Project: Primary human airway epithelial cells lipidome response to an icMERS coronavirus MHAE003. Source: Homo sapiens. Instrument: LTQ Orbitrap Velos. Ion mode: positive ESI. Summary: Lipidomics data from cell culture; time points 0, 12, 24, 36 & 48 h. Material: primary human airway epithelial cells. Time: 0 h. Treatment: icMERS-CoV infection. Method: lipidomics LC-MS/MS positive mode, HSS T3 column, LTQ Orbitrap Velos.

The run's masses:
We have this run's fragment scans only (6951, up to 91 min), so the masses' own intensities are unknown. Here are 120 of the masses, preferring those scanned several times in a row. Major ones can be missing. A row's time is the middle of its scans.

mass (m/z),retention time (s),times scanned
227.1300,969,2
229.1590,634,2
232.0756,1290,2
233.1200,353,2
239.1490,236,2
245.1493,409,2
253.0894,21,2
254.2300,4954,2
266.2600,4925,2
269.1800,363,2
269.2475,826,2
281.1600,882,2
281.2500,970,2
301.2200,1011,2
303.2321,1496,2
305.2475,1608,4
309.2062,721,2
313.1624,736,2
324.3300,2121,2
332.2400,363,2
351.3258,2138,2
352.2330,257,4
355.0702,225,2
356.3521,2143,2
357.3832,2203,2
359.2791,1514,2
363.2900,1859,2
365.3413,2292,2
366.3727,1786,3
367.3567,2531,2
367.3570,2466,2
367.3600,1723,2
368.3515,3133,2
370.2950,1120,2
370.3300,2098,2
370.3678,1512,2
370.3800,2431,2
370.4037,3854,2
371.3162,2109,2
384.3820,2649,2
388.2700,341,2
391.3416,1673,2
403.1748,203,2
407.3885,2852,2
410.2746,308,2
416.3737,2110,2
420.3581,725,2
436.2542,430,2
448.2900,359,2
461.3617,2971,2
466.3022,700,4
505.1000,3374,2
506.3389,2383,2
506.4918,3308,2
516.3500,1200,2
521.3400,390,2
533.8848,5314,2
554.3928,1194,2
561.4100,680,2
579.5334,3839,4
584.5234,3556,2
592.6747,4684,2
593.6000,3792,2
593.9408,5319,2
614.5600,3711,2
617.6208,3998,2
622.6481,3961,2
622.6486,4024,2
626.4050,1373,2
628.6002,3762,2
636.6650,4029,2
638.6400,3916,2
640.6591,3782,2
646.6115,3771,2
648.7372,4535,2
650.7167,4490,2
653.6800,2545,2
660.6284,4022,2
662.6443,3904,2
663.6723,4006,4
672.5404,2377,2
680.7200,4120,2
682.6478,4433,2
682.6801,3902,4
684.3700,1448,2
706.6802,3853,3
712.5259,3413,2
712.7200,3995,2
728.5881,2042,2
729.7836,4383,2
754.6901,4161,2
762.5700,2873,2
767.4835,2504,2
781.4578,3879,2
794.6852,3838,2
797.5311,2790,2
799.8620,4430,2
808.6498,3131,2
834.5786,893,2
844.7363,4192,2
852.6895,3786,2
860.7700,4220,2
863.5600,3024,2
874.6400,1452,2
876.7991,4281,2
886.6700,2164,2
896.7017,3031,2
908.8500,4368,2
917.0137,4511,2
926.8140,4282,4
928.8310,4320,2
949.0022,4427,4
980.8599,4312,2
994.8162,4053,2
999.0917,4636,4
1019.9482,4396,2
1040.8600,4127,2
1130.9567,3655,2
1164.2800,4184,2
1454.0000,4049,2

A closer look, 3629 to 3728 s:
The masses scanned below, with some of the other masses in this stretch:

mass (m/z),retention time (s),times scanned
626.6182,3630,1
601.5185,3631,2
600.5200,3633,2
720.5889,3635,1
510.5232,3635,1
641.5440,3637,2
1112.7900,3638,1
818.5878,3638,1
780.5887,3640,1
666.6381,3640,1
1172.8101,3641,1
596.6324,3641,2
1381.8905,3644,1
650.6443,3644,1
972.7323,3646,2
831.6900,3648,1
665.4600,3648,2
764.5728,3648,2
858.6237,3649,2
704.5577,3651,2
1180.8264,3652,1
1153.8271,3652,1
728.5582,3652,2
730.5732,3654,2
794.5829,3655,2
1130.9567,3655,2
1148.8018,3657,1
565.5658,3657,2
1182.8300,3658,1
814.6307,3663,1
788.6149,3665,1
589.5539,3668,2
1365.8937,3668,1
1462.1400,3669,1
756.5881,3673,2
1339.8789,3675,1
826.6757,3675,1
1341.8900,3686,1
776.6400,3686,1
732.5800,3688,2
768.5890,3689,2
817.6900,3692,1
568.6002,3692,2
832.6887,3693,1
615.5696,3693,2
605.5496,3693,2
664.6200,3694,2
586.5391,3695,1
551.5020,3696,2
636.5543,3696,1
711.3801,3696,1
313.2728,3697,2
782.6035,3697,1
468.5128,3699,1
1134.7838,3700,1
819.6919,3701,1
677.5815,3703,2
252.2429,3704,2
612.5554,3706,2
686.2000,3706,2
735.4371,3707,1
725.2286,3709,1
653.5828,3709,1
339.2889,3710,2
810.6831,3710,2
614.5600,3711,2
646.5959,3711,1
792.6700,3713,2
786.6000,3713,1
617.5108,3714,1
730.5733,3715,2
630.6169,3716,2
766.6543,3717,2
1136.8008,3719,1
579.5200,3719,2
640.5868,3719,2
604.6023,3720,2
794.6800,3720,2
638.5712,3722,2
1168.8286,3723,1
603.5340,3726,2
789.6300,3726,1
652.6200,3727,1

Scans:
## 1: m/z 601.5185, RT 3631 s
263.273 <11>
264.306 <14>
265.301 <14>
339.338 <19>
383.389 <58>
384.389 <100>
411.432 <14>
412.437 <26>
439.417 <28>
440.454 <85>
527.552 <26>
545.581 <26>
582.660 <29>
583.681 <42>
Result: Best ion formula, uncertain: C39H69O4+. This scan alone may not settle the call. Much of the strong signal is not assigned to this ion.

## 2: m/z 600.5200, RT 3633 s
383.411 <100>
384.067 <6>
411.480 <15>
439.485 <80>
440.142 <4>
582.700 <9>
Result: The ion is C35H70NO6+. (p = 0.98). Likely class: Glycerolipids. This scan alone may not settle the call.
Fragment ions:
- 439.485 = C30H63O+

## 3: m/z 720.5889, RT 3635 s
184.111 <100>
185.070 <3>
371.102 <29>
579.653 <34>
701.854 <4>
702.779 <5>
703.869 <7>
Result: Best ion formula, uncertain: C40H83NO7P+. (p = 0.79).
Fragment ions:
- 184.111 = C6H19NO3P+

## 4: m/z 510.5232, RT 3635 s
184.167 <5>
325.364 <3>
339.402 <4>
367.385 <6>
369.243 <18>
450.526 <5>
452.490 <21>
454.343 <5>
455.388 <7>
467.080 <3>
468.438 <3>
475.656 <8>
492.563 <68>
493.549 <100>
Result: The ion is C33H68NO2+. This scan alone may not settle the call. Much of the strong signal is not assigned to this ion.

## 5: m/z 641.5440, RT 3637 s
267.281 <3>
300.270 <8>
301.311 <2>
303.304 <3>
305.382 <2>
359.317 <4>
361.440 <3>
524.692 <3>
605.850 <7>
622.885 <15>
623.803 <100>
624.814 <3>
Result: The ion is C37H73N2O6+. This ion alone may not settle the call.

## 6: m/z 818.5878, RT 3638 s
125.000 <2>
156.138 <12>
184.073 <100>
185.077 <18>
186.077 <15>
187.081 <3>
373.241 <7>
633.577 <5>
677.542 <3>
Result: Tentatively the lipid PC 36:2;O2 (C44H84NO10P, [M+H]+). This spectrum alone may not be enough to confirm it. (p = 0.51).
Fragment ions:
- 156.138 = C9H18NO+
- 184.073 = C5H15NO4P+

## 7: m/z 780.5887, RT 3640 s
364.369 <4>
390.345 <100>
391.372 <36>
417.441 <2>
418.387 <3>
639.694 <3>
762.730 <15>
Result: Best ion formula, uncertain: C45H83NO7P+. This scan alone may not settle the call. Much of the strong signal is not assigned to this ion.

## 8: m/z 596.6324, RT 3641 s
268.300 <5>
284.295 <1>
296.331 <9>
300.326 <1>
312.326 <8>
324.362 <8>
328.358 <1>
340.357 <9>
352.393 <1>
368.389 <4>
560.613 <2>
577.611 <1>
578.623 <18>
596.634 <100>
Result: C39H82NO2+; most likely C39H81NO2 as [M+H]+. No structure assigned. (p = 0.84).
Fragment ions:
- 268.300 = C18H38N+
- 284.295 = C18H38NO+
- 296.331 = C20H42N+
- 300.326 = C19H42NO+
- 312.326 = C20H42NO+
- 324.362 = C22H46N+
- 328.358 = C21H46NO+
- 340.357 = C22H46NO+
- 352.393 = C24H50N+
- 368.389 = C24H50NO+
- 560.613 = C39H78N+ (loss of 2 H2O)
- 578.623 = C39H80NO+ (loss of H2O)
- 596.634 = C39H82NO2+ precursor

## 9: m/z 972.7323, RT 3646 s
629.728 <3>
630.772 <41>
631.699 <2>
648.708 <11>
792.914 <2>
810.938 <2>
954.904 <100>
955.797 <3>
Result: The ion is C54H102NO13+. This scan alone may not settle the call. Much of the strong signal is not assigned to this ion.

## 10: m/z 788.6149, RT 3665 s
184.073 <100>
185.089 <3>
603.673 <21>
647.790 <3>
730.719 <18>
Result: PC 36:1, C44H86NO8P, [M+H]+; phosphatidylcholine by its class-specific fragments.
Fragment ions:
- 184.073 = C5H15NO4P+

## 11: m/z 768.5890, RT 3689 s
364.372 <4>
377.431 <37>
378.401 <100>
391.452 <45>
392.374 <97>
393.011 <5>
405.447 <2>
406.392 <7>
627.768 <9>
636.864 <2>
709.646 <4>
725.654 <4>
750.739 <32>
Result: Best ion formula, uncertain: C44H83NO7P+. Much of the strong signal is not assigned to this ion.

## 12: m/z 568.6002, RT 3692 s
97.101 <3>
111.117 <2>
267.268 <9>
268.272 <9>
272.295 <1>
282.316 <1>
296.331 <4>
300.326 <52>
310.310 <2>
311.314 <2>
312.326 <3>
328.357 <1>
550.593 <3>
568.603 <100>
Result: Best ion formula, uncertain: C37H78NO2+. This scan alone may not settle the call. (p = 0.53).
Fragment ions:
- 97.101 = C7H13+
- 267.268 = C18H35O+
- 296.331 = C20H42N+
- 300.326 = C19H42NO+
- 312.326 = C20H42NO+
- 550.593 = C37H76NO+ (loss of H2O)
- 568.603 = C37H78NO2+ precursor

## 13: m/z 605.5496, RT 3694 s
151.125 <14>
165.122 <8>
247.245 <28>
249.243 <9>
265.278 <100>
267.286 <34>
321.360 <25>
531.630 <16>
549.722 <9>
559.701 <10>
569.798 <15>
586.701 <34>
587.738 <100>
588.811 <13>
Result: The ion is C39H73O4+. This scan alone may not settle the call.

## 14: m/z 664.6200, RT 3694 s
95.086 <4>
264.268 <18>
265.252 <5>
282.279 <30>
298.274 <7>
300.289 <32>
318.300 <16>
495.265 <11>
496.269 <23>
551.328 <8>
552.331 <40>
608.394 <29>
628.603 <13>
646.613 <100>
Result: Tentatively the lipid Cer 42:2;O3 (C42H81NO4, [M+H]+). (p = 0.58).
Fragment ions:
- 264.268 = C18H34N+
- 265.252 = C18H33O+
- 282.279 = C18H36NO+
- 298.274 = C18H36NO2+
- 300.289 = C18H38NO2+
- 318.300 = C18H40NO3+
- 628.603 = C42H78NO2+ (loss of 2 H2O)
- 646.613 = C42H80NO3+ (loss of H2O)

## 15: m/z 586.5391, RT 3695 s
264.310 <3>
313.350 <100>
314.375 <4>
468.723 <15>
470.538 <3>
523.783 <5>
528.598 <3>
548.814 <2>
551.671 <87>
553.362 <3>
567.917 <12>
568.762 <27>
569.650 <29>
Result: Best ion formula, uncertain: C35H72NO5+. This scan alone may not settle the call. Much of the strong signal is not assigned to this ion.

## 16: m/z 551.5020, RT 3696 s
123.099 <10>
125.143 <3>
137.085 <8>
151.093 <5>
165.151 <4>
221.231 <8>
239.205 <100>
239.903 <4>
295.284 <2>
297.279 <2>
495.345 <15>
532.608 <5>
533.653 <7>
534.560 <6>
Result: The ion is C35H67O4+. This scan alone may not settle the call.

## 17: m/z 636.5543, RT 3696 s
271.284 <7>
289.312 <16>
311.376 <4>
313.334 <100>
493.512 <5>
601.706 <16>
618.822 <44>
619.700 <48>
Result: Best ion formula, uncertain: C39H74NO5+. This scan alone may not settle the call.

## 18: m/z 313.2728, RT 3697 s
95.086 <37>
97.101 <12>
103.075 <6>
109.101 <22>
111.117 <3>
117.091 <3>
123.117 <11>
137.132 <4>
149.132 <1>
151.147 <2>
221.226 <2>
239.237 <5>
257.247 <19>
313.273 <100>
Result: Probably MG 16:0, C19H38O4, as [M+H-H2O]+. (p = 0.73).
Fragment ions:
- 95.086 = C7H11+
- 97.101 = C7H13+
- 103.075 = C5H11O2+
- 109.101 = C8H13+
- 111.117 = C8H15+
- 117.091 = C6H13O2+
- 123.117 = C9H15+
- 137.132 = C10H17+
- 151.147 = C11H19+
- 221.226 = C16H29+ (loss of C3H8O3)
- 239.237 = C16H31O+ (loss of C3H6O2)
- 257.247 = C16H33O2+ (loss of C3H4O)
- 313.273 = C19H37O3+ precursor

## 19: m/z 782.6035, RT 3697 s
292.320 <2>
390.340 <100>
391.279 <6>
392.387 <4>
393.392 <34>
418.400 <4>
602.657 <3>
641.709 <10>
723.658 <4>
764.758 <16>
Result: Tentatively the lipid PE 40:2 (C45H86NO8P, [M+H-H2O]+). This scan alone may not settle the call. (p = 0.69)

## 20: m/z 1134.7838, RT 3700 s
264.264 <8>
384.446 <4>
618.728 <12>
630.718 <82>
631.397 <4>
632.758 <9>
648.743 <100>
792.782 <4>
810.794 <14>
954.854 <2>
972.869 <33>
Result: The ion is C60H112NO18+. This scan alone may not settle the call.

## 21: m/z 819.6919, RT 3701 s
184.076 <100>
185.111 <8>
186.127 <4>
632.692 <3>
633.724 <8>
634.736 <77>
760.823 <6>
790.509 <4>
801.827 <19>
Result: Probably PC O-38:1, C46H92NO7P, as [M+NH4]+. (p = 0.77).
Fragment ions:
- 184.076 = C12H10NO+
- 633.724 = C45H93+

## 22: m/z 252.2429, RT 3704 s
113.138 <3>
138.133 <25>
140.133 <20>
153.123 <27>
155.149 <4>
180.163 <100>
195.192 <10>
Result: C15H30N3+; most likely C15H29N3 as [M+H]+. No structure assigned. This scan alone may not settle the call. (p = 0.91)

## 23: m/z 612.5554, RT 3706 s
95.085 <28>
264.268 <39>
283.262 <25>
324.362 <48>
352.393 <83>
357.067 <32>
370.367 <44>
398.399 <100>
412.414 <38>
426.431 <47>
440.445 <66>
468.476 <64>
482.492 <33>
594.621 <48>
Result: The ion is C37H74NO5+. (p = 1.00).
Fragment ions:
- 95.085 = C7H11+
- 264.268 = C18H34N+
- 283.262 = C18H35O2+
- 324.362 = C22H46N+
- 352.393 = C24H50N+
- 370.367 = C23H48NO2+
- 398.399 = C25H52NO2+
- 412.414 = C26H54NO2+
- 426.431 = C27H56NO2+
- 440.445 = C28H58NO2+
- 468.476 = C30H62NO2+
- 482.492 = C31H64NO2+

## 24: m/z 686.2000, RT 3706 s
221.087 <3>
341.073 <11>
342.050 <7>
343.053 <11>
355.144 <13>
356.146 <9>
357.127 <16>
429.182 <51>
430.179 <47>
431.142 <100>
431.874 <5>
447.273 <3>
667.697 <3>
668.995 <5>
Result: Likely siloxane background ion. This scan alone may not settle the call. (p = 0.93)

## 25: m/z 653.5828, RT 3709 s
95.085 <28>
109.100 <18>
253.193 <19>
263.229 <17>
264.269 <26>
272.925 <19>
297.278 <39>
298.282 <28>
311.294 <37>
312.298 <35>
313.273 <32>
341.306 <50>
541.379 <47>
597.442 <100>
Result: The ion is C39H77N2O5+. This ion alone may not settle the call.

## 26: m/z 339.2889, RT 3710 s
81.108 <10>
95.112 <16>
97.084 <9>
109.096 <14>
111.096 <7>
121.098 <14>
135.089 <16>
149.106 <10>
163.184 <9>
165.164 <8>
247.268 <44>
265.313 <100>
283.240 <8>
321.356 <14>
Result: The ion is C21H39O3+. This scan alone may not settle the call. Much of the strong signal is not assigned to this ion.

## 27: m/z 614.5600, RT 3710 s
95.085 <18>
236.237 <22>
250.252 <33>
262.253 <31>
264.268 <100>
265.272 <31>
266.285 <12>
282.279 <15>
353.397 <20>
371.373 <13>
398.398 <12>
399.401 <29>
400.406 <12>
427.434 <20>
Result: Low-mass fragments fit 95.085 C7H11+. Formula: undetermined. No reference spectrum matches.

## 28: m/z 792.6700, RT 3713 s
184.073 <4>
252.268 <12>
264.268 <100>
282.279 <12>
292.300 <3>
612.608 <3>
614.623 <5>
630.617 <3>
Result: Probably HexCer 42:2;O2, C48H91NO8, as [M+H-H2O]+. (p = 0.82).
Fragment ions:
- 252.268 = C17H34N+
- 264.268 = C18H34N+
- 282.279 = C18H36NO+
- 614.623 = C42H80NO+

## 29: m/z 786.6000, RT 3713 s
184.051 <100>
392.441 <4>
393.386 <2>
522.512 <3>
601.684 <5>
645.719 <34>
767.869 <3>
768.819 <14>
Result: Best ion formula, uncertain: C44H85NO8P+. (p = 0.77) Likely class: Glycerophospholipids.

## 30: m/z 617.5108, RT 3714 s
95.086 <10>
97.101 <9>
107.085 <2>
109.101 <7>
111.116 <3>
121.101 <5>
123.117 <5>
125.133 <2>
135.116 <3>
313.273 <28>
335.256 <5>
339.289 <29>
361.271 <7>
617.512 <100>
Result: Best ion formula, uncertain: C37H70NaO5+.
Fragment ions:
- 95.086 = C7H11+
- 97.101 = C7H13+
- 107.085 = C8H11+
- 109.101 = C8H13+
- 111.116 = C8H15+
- 121.101 = C9H13+
- 123.117 = C9H15+
- 125.133 = C9H17+
- 135.116 = C10H15+
- 313.273 = C19H37O3+
- 339.289 = C21H39O3+
- 361.271 = C21H38NaO3+
- 617.512 = C37H70NaO5+ precursor

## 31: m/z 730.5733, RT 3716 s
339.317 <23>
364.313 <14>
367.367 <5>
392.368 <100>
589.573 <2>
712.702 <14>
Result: The ion is C41H81NO7P+. (p = 0.97) Likely class: Glycerophospholipids. This scan alone may not settle the call.

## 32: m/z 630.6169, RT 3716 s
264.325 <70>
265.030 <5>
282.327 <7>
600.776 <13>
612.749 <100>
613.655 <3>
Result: The ion is C42H80NO2+. This scan alone may not settle the call. Much of the strong signal is not assigned to this ion.

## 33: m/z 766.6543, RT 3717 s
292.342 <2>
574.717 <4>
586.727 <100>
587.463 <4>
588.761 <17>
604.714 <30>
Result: The ion is C46H88NO7+. This scan alone may not settle the call. Much of the strong signal is not assigned to this ion.

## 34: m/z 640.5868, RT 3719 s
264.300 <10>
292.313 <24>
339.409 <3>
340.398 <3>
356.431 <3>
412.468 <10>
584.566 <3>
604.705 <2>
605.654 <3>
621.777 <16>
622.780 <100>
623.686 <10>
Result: Best ion formula, uncertain: C39H78NO5+. Much of the strong signal is not assigned to this ion.

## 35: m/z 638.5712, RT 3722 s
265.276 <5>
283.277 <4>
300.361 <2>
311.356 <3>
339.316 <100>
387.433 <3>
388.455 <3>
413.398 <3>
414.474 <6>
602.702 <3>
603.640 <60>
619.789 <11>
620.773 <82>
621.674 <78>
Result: Best ion formula, uncertain: C39H76NO5+. Much of the strong signal is not assigned to this ion.

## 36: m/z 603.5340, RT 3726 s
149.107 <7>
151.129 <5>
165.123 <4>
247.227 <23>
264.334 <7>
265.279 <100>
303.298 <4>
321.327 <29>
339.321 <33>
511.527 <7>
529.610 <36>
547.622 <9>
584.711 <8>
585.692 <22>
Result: Best ion formula, uncertain: C39H71O4+. This scan alone may not settle the call. Much of the strong signal is not assigned to this ion.

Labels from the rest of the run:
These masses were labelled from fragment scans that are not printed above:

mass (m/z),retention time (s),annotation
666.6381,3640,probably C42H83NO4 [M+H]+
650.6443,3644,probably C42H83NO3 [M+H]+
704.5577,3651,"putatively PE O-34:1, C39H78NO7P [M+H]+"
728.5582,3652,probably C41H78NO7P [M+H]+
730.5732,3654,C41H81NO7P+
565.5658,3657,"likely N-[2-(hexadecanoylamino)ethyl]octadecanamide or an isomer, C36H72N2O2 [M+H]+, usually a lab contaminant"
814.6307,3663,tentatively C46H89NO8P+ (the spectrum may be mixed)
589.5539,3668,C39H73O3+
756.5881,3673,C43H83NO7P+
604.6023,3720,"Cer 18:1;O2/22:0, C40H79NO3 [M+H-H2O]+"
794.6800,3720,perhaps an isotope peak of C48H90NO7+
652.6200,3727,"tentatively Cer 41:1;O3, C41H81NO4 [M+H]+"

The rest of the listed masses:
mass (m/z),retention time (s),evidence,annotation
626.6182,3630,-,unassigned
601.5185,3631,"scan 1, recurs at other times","tentatively C39H69O4+ (the spectrum may be mixed) (perhaps background, or a peak's tail)"
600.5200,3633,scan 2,probably C35H70NO6+
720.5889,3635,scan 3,tentatively C40H83NO7P+
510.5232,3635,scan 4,probably C33H68NO2+ (the spectrum may be mixed)
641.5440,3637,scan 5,probably C37H73N2O6+
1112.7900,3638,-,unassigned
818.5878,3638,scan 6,"tentatively PC 36:2;O2, C44H84NO10P [M+H]+"
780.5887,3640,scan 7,tentatively C45H83NO7P+ (the spectrum may be mixed)
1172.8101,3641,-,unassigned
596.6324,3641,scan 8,probably C39H81NO2 [M+H]+
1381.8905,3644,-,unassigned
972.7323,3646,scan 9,probably C54H102NO13+ (the spectrum may be mixed)
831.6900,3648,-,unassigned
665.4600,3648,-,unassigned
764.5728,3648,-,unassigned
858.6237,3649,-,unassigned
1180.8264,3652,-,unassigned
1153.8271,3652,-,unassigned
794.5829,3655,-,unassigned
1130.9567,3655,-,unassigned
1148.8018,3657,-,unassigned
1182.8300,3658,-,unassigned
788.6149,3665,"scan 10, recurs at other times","PC 36:1, C44H86NO8P [M+H]+ (perhaps background, or a peak's tail)"
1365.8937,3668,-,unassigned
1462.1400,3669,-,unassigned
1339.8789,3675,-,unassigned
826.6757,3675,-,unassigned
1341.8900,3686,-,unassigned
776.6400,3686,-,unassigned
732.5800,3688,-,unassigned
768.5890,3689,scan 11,tentatively C44H83NO7P+ (the spectrum may be mixed)
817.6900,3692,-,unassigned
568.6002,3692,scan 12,tentatively C37H78NO2+
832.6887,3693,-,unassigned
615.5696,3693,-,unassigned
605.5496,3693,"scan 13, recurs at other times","probably C39H73O4+ (perhaps background, or a peak's tail)"
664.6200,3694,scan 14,"tentatively Cer 42:2;O3, C42H81NO4 [M+H]+"
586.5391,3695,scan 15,tentatively C35H72NO5+ (the spectrum may be mixed)
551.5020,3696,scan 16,probably C35H67O4+
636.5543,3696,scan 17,tentatively C39H74NO5+
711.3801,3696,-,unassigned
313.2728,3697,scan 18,"likely MG 16:0, C19H38O4 [M+H-H2O]+"
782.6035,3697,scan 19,"tentatively PE 40:2, C45H86NO8P [M+H-H2O]+"
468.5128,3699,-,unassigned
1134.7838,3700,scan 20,probably C60H112NO18+
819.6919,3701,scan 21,"likely PC O-38:1, C46H92NO7P [M+NH4]+"
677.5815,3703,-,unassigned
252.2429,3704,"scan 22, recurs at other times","probably C15H29N3 [M+H]+ (perhaps background, or a peak's tail)"
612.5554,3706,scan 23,C37H74NO5+
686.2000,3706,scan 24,probably a siloxane background ion
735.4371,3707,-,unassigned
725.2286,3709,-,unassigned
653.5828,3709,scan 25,probably C39H77N2O5+
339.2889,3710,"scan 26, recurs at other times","probably C21H39O3+ (the spectrum may be mixed) (perhaps background, or a peak's tail)"
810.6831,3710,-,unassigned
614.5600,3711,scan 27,unassigned
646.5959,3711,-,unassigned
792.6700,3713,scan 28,"likely HexCer 42:2;O2, C48H91NO8 [M+H-H2O]+"
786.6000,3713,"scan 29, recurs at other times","tentatively C44H85NO8P+ (perhaps background, or a peak's tail)"
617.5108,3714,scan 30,tentatively C37H70NaO5+
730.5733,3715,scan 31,probably C41H81NO7P+
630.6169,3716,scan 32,probably C42H80NO2+ (the spectrum may be mixed)
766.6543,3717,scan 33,probably C46H88NO7+ (the spectrum may be mixed)
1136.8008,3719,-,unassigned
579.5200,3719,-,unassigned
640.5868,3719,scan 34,tentatively C39H78NO5+ (the spectrum may be mixed)
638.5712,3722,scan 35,tentatively C39H76NO5+ (the spectrum may be mixed)
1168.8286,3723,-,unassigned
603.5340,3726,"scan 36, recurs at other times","tentatively C39H71O4+ (the spectrum may be mixed) (perhaps background, or a peak's tail)"
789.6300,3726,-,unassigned